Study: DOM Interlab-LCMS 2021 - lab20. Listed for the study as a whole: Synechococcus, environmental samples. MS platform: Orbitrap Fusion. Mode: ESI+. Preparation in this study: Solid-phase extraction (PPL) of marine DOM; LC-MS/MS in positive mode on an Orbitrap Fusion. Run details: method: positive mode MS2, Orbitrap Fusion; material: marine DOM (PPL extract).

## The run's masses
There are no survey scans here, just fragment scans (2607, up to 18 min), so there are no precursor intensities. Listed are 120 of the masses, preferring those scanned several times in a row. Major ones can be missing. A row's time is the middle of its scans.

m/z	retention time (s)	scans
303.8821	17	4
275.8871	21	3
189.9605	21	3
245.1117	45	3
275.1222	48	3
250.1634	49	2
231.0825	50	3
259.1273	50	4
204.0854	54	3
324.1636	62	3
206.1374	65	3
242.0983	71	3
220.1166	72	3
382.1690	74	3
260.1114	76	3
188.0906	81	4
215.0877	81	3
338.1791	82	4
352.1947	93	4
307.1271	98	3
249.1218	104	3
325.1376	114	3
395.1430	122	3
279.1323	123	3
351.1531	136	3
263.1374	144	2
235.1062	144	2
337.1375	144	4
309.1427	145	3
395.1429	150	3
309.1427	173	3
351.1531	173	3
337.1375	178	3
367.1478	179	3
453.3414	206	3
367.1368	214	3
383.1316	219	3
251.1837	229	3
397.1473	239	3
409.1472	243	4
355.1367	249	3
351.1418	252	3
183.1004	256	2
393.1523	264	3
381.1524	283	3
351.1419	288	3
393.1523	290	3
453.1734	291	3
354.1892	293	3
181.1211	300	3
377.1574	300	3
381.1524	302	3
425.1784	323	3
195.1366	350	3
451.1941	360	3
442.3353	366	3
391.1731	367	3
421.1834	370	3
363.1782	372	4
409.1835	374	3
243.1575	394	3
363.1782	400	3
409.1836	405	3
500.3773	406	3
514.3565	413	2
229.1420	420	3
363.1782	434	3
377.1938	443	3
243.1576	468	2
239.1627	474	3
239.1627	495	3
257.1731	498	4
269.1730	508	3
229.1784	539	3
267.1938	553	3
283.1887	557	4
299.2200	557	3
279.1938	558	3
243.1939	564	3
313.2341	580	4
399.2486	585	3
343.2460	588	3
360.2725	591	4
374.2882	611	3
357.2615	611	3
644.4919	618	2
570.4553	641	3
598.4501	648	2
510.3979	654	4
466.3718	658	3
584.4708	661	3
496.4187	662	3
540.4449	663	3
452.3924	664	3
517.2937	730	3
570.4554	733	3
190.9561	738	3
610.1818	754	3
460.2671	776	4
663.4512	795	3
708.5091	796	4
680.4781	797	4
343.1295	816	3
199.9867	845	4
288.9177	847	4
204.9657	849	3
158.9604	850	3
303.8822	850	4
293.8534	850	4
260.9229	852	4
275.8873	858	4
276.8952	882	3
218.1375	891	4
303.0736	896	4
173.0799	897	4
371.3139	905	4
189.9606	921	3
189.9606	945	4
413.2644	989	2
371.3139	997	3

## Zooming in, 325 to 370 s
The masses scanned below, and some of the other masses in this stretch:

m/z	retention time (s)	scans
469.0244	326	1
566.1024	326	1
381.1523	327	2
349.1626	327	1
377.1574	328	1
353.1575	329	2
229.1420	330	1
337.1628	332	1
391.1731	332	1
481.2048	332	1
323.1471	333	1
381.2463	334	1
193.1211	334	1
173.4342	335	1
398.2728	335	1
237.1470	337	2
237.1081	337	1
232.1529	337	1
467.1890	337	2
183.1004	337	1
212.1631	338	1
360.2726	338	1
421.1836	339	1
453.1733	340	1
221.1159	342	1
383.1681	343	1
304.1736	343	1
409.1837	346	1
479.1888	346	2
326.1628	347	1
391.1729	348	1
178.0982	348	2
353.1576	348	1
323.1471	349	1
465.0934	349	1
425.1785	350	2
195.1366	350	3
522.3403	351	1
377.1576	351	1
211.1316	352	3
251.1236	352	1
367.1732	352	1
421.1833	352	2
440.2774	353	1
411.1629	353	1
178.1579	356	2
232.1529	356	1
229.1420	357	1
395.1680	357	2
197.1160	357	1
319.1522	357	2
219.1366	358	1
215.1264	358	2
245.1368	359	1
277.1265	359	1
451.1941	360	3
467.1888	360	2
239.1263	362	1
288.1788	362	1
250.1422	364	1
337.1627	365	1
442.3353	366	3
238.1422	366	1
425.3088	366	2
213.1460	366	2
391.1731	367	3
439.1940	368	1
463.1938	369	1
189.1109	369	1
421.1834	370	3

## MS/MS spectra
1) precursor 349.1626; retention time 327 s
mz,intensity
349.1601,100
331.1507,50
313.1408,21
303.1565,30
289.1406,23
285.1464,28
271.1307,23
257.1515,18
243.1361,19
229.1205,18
The ion is C19H25O6+.

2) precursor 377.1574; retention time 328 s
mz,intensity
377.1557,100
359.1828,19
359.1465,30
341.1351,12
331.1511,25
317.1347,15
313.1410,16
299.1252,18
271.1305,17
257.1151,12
Fragment formulas: 359.1465 C20H23O6+, 331.1511 C19H23O5+, 299.1252 C18H19O4+, 271.1305 C17H19O3+. The ion is C20H25O7+.

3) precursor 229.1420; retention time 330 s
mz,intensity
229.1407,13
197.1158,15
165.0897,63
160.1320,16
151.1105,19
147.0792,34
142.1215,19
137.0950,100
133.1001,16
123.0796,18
Likely formula C12H20O4 ([M+H]+, ion C12H21O4+).

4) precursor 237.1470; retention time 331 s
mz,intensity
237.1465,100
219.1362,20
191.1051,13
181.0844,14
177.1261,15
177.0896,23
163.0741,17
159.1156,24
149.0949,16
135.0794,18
Assigned ions: 219.1362 C14H19O2+, 177.0896 C11H13O2+, 163.0741 C10H11O2+, 159.1156 C12H15+, 149.0949 C10H13O+, 135.0794 C9H11O+. Likely formula C14H20O3 ([M+H]+, ion C14H21O3+).

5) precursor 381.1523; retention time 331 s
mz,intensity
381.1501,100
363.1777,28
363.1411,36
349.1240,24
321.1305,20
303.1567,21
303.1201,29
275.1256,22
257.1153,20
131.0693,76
Likely formula C19H24O8 ([M+H]+, ion C19H25O8+).

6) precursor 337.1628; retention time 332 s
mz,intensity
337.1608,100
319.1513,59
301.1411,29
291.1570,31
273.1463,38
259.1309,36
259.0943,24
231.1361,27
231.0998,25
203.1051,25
Fragment formulas: 319.1513 C18H23O5+, 301.1411 C18H21O4+, 291.1570 C17H23O4+, 273.1463 C17H21O3+, 259.1309 C16H19O3+, 231.1361 C15H19O2+. Likely formula C18H24O6 ([M+H]+, ion C18H25O6+).

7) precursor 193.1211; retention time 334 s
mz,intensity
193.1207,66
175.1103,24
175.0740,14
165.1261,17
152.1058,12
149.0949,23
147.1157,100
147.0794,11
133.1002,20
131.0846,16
Comes out with scan 3, and together they fit one molecule, C12H20O4, as [M+H]+ there and [M+H-2H2O]+ here. That would make the ion C12H17O2+.

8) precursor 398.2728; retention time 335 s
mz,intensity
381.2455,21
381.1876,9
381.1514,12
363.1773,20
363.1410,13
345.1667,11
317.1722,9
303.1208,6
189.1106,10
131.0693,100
Likely formula C18H36O8 ([M+NH4]+, ion C18H40NO8+).

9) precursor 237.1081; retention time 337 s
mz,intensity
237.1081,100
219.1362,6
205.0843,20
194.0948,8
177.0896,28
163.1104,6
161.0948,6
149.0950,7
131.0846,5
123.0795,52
Likely formula C11H18O4 ([M+Na]+, ion C11H18NaO4+). This ion alone may not settle the call.

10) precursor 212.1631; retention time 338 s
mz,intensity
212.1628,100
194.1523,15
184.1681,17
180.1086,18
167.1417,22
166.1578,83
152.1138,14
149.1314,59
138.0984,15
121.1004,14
Assigned product ions: 167.1417 C11H19O+, 166.1578 C11H20N+, 149.1314 C11H17+. The ion is C12H22NO2+.

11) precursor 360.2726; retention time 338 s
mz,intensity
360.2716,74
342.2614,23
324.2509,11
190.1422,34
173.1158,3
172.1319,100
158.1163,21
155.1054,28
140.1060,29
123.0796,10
Fragment formulas: 342.2614 C19H36NO4+, 190.1422 C9H20NO3+, 172.1319 C9H18NO2+, 158.1163 C8H16NO2+, 155.1054 C9H15O2+, 140.1060 C8H14NO+. Likely formula C19H37NO5 ([M+H]+, ion C19H38NO5+).

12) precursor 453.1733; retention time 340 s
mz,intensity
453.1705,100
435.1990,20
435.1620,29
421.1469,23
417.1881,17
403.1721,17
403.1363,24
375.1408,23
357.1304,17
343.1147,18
Fragments: 435.1620 C22H27O9+, 421.1469 C21H25O9+, 403.1363 C21H23O8+, 375.1408 C20H23O7+. Likely formula C22H28O10 ([M+H]+, ion C22H29O10+).

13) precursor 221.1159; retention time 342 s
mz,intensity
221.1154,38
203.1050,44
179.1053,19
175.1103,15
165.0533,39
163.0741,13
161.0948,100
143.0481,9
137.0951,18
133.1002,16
Peaks explained: 203.1050 C13H15O2+, 179.1053 C11H15O2+, 165.0533 C9H9O3+, 161.0948 C11H13O+. The ion is C13H17O3+.

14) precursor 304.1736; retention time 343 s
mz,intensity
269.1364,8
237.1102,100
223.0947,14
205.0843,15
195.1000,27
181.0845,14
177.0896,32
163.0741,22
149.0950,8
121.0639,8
Likely formula C14H22O6 ([M+NH4]+, ion C14H26NO6+).

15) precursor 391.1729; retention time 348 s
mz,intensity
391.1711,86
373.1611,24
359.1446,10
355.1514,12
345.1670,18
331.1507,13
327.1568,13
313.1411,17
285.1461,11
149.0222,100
The ion is C21H27O7+.

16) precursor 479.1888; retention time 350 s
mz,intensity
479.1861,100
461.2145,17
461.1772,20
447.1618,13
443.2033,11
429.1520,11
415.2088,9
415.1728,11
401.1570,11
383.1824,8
Likely formula C24H30O10 ([M+H]+, ion C24H31O10+).

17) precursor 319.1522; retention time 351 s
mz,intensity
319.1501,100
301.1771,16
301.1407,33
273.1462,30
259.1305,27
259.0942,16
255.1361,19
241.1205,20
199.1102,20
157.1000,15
Peaks explained: 301.1407 C18H21O4+, 273.1462 C17H21O3+, 259.1305 C16H19O3+, 255.1361 C17H19O2+, 241.1205 C16H17O2+, 199.1102 C14H15O+. The ion is C18H23O5+.

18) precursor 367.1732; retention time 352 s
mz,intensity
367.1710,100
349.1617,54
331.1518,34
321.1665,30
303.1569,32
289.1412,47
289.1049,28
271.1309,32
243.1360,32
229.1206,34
The ion is C19H27O7+.

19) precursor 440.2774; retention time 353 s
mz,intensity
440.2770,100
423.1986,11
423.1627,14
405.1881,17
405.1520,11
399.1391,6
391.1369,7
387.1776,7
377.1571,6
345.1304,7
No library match. No confident formula.

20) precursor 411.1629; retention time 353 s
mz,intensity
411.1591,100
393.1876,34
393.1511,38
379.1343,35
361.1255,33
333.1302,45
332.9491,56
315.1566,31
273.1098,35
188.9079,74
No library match. No confident formula. Mass differences fit H2O to 393.1511.

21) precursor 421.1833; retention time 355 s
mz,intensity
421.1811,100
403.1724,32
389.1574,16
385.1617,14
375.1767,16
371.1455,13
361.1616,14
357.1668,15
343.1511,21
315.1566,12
Assigned product ions: 403.1724 C22H27O7+, 343.1511 C20H23O5+. The ion is C22H29O8+.

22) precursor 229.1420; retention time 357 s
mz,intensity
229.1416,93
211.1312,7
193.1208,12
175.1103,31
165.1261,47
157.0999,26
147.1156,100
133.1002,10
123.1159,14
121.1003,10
Fragment formulas: 175.1103 C12H15O+, 165.1261 C11H17O+, 147.1156 C11H15+. A weak lead: FA 12:2;O2, C12H20O4, [M+H]+.

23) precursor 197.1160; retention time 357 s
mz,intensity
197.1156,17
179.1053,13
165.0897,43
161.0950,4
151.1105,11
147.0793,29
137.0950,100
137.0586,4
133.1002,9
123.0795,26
The ion is C11H17O3+.

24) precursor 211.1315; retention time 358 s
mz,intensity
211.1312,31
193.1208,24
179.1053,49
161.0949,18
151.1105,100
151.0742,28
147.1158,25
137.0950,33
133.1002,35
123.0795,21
The ion is C12H19O3+.

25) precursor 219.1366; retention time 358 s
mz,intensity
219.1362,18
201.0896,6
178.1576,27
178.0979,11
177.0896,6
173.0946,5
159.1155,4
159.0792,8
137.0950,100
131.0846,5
The ion is C14H19O2+.

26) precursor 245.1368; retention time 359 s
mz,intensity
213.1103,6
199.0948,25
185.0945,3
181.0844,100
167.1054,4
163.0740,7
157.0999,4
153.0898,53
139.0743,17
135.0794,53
Likely formula C12H20O5 ([M+H]+, ion C12H21O5+).

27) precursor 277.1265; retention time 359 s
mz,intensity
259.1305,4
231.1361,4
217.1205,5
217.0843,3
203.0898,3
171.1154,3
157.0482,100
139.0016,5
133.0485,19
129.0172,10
Tentatively Triethyl citrate, CCOC(=O)CC(O)(CC(=O)OCC)C(=O)OCC (C12H20O7, [M+H]+).
Possible structures for C12H20O7 [M+H]+ (probability):
- Triethyl citrate, CCOC(=O)CC(O)(CC(=O)OCC)C(=O)OCC: 61%
- something else: 39%

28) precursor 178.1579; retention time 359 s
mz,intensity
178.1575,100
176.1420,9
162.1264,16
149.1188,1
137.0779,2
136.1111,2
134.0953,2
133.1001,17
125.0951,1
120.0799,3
Likely formula C12H19N ([M+H]+, ion C12H20N+). Likely class: Benzene and substituted derivatives.
Possible structures for C12H19N [M+H]+ (probability):
- 2,6-Diisopropylaniline, CC(C)c1cccc(C(C)C)c1N: 31%
- something else: 69%

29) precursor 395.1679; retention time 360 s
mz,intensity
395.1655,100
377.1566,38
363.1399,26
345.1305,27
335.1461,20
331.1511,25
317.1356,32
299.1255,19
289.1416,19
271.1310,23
Peaks explained: 377.1566 C20H25O7+, 345.1305 C19H21O6+, 317.1356 C18H21O5+. Likely formula C20H26O8 ([M+H]+, ion C20H27O8+).

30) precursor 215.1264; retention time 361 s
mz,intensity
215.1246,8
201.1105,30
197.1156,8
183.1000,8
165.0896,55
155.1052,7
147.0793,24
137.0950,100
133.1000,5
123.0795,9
The ion is C11H19O4+.

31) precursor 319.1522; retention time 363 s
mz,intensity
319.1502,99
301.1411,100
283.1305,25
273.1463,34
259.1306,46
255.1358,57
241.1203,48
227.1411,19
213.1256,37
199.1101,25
The ion is C18H23O5+.

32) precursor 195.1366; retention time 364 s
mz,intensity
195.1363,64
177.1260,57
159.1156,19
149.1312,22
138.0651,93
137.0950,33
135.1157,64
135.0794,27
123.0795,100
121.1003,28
The ion is C12H19O2+.

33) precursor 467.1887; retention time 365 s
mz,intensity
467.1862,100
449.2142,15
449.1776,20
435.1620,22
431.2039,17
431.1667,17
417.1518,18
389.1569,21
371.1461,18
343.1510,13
Likely formula C23H30O10 ([M+H]+, ion C23H31O10+).

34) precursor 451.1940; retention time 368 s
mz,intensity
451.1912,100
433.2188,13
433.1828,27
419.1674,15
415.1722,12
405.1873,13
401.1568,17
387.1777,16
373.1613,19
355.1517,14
Fragments: 433.1828 C23H29O8+, 401.1568 C22H25O7+, 387.1777 C22H27O6+, 373.1613 C21H25O6+. Likely formula C23H30O9 ([M+H]+, ion C23H31O9+).

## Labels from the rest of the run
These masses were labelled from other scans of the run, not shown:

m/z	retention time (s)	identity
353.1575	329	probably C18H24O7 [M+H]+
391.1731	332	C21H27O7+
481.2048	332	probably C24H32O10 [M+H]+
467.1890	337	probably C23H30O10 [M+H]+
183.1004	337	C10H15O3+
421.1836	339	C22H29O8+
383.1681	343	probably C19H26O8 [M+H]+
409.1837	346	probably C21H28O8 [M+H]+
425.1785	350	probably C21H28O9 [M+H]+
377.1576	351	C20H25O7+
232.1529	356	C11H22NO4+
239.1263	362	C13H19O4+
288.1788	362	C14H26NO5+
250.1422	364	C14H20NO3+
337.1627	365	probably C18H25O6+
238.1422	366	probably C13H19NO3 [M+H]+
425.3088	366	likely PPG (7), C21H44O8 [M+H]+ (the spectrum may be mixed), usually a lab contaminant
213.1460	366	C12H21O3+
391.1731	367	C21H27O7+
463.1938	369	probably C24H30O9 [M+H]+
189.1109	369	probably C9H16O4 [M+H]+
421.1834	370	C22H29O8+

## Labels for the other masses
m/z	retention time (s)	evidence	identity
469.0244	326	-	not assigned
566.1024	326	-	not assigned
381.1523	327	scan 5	probably C19H24O8 [M+H]+
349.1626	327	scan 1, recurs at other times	C19H25O6+ (perhaps background, or a peak's tail)
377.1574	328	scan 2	C20H25O7+
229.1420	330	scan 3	probably C12H20O4 [M+H]+
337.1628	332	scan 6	probably C18H24O6 [M+H]+
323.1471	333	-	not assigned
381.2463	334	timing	probably [M+H]+ of the molecule that gives 398.2728 (C18H36O8)
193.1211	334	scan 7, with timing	probably [M+H-2H2O]+ of the molecule that gives 229.1420 (C12H20O4)
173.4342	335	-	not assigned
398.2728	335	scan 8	probably C18H36O8 [M+NH4]+
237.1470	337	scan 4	probably C14H20O3 [M+H]+
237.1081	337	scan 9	probably C11H18O4 [M+Na]+
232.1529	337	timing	probably [M+NH4]+ of the molecule that gives 237.1081 (C11H18O4)
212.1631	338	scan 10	C12H22NO2+
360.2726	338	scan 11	probably C19H37NO5 [M+H]+
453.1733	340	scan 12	probably C22H28O10 [M+H]+
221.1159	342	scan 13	C13H17O3+
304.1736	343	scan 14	probably C14H22O6 [M+NH4]+
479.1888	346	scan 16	probably C24H30O10 [M+H]+
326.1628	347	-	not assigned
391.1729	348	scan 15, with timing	probably [M+H-H2O]+ of the molecule that gives 409.1837 (C21H28O8)
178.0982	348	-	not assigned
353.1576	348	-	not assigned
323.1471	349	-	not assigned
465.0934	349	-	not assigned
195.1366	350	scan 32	C12H19O2+
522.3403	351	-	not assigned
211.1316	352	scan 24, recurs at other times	C12H19O3+ (perhaps background, or a peak's tail)
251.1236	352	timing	probably [M+Na]+ of the molecule that gives 229.1420 (tentatively FA 12:2;O2)
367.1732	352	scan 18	C19H27O7+
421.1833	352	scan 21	C22H29O8+
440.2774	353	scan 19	not assigned
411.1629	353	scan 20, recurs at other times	not assigned (perhaps background, or a peak's tail)
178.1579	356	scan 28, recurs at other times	probably C12H19N [M+H]+ (perhaps background, or a peak's tail)
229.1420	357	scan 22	tentatively FA 12:2;O2, C12H20O4 [M+H]+
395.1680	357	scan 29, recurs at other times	probably C20H26O8 [M+H]+ (perhaps background, or a peak's tail)
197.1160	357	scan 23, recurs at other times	C11H17O3+ (perhaps background, or a peak's tail)
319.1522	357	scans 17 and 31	C18H23O5+
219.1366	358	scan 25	C14H19O2+
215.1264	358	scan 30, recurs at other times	C11H19O4+ (perhaps background, or a peak's tail)
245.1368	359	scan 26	probably C12H20O5 [M+H]+
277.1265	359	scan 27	tentatively Triethyl citrate, C12H20O7 [M+H]+, usually a lab contaminant
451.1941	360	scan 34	probably C23H30O9 [M+H]+
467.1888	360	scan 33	probably C23H30O10 [M+H]+
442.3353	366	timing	probably [M+NH4]+ of the molecule that gives 425.3088 (likely PPG (7)), usually a lab contaminant
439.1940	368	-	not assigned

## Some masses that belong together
- At 330 s, 2 masses probably come from one molecule, C12H20O4: 229.1420 [M+H]+ and 193.1211 [M+H-2H2O]+.
- At 335 s, 2 masses probably come from one molecule, C18H36O8: 398.2728 [M+NH4]+ and 381.2463 [M+H]+.
- At 337 s, 2 masses probably come from one molecule, C11H18O4: 237.1081 [M+Na]+ and 232.1529 [M+NH4]+.
- At 346 s, 2 masses probably come from one molecule, C21H28O8: 409.1837 [M+H]+ and 391.1729 [M+H-H2O]+.
- At 357 s, 2 masses probably come from one molecule, tentatively FA 12:2;O2 (C12H20O4): 229.1420 [M+H]+ and 251.1236 [M+Na]+.
- At 366 s, 2 masses probably come from one molecule, likely PPG (7) (C21H44O8), usually a lab contaminant: 425.3088 [M+H]+ and 442.3353 [M+NH4]+.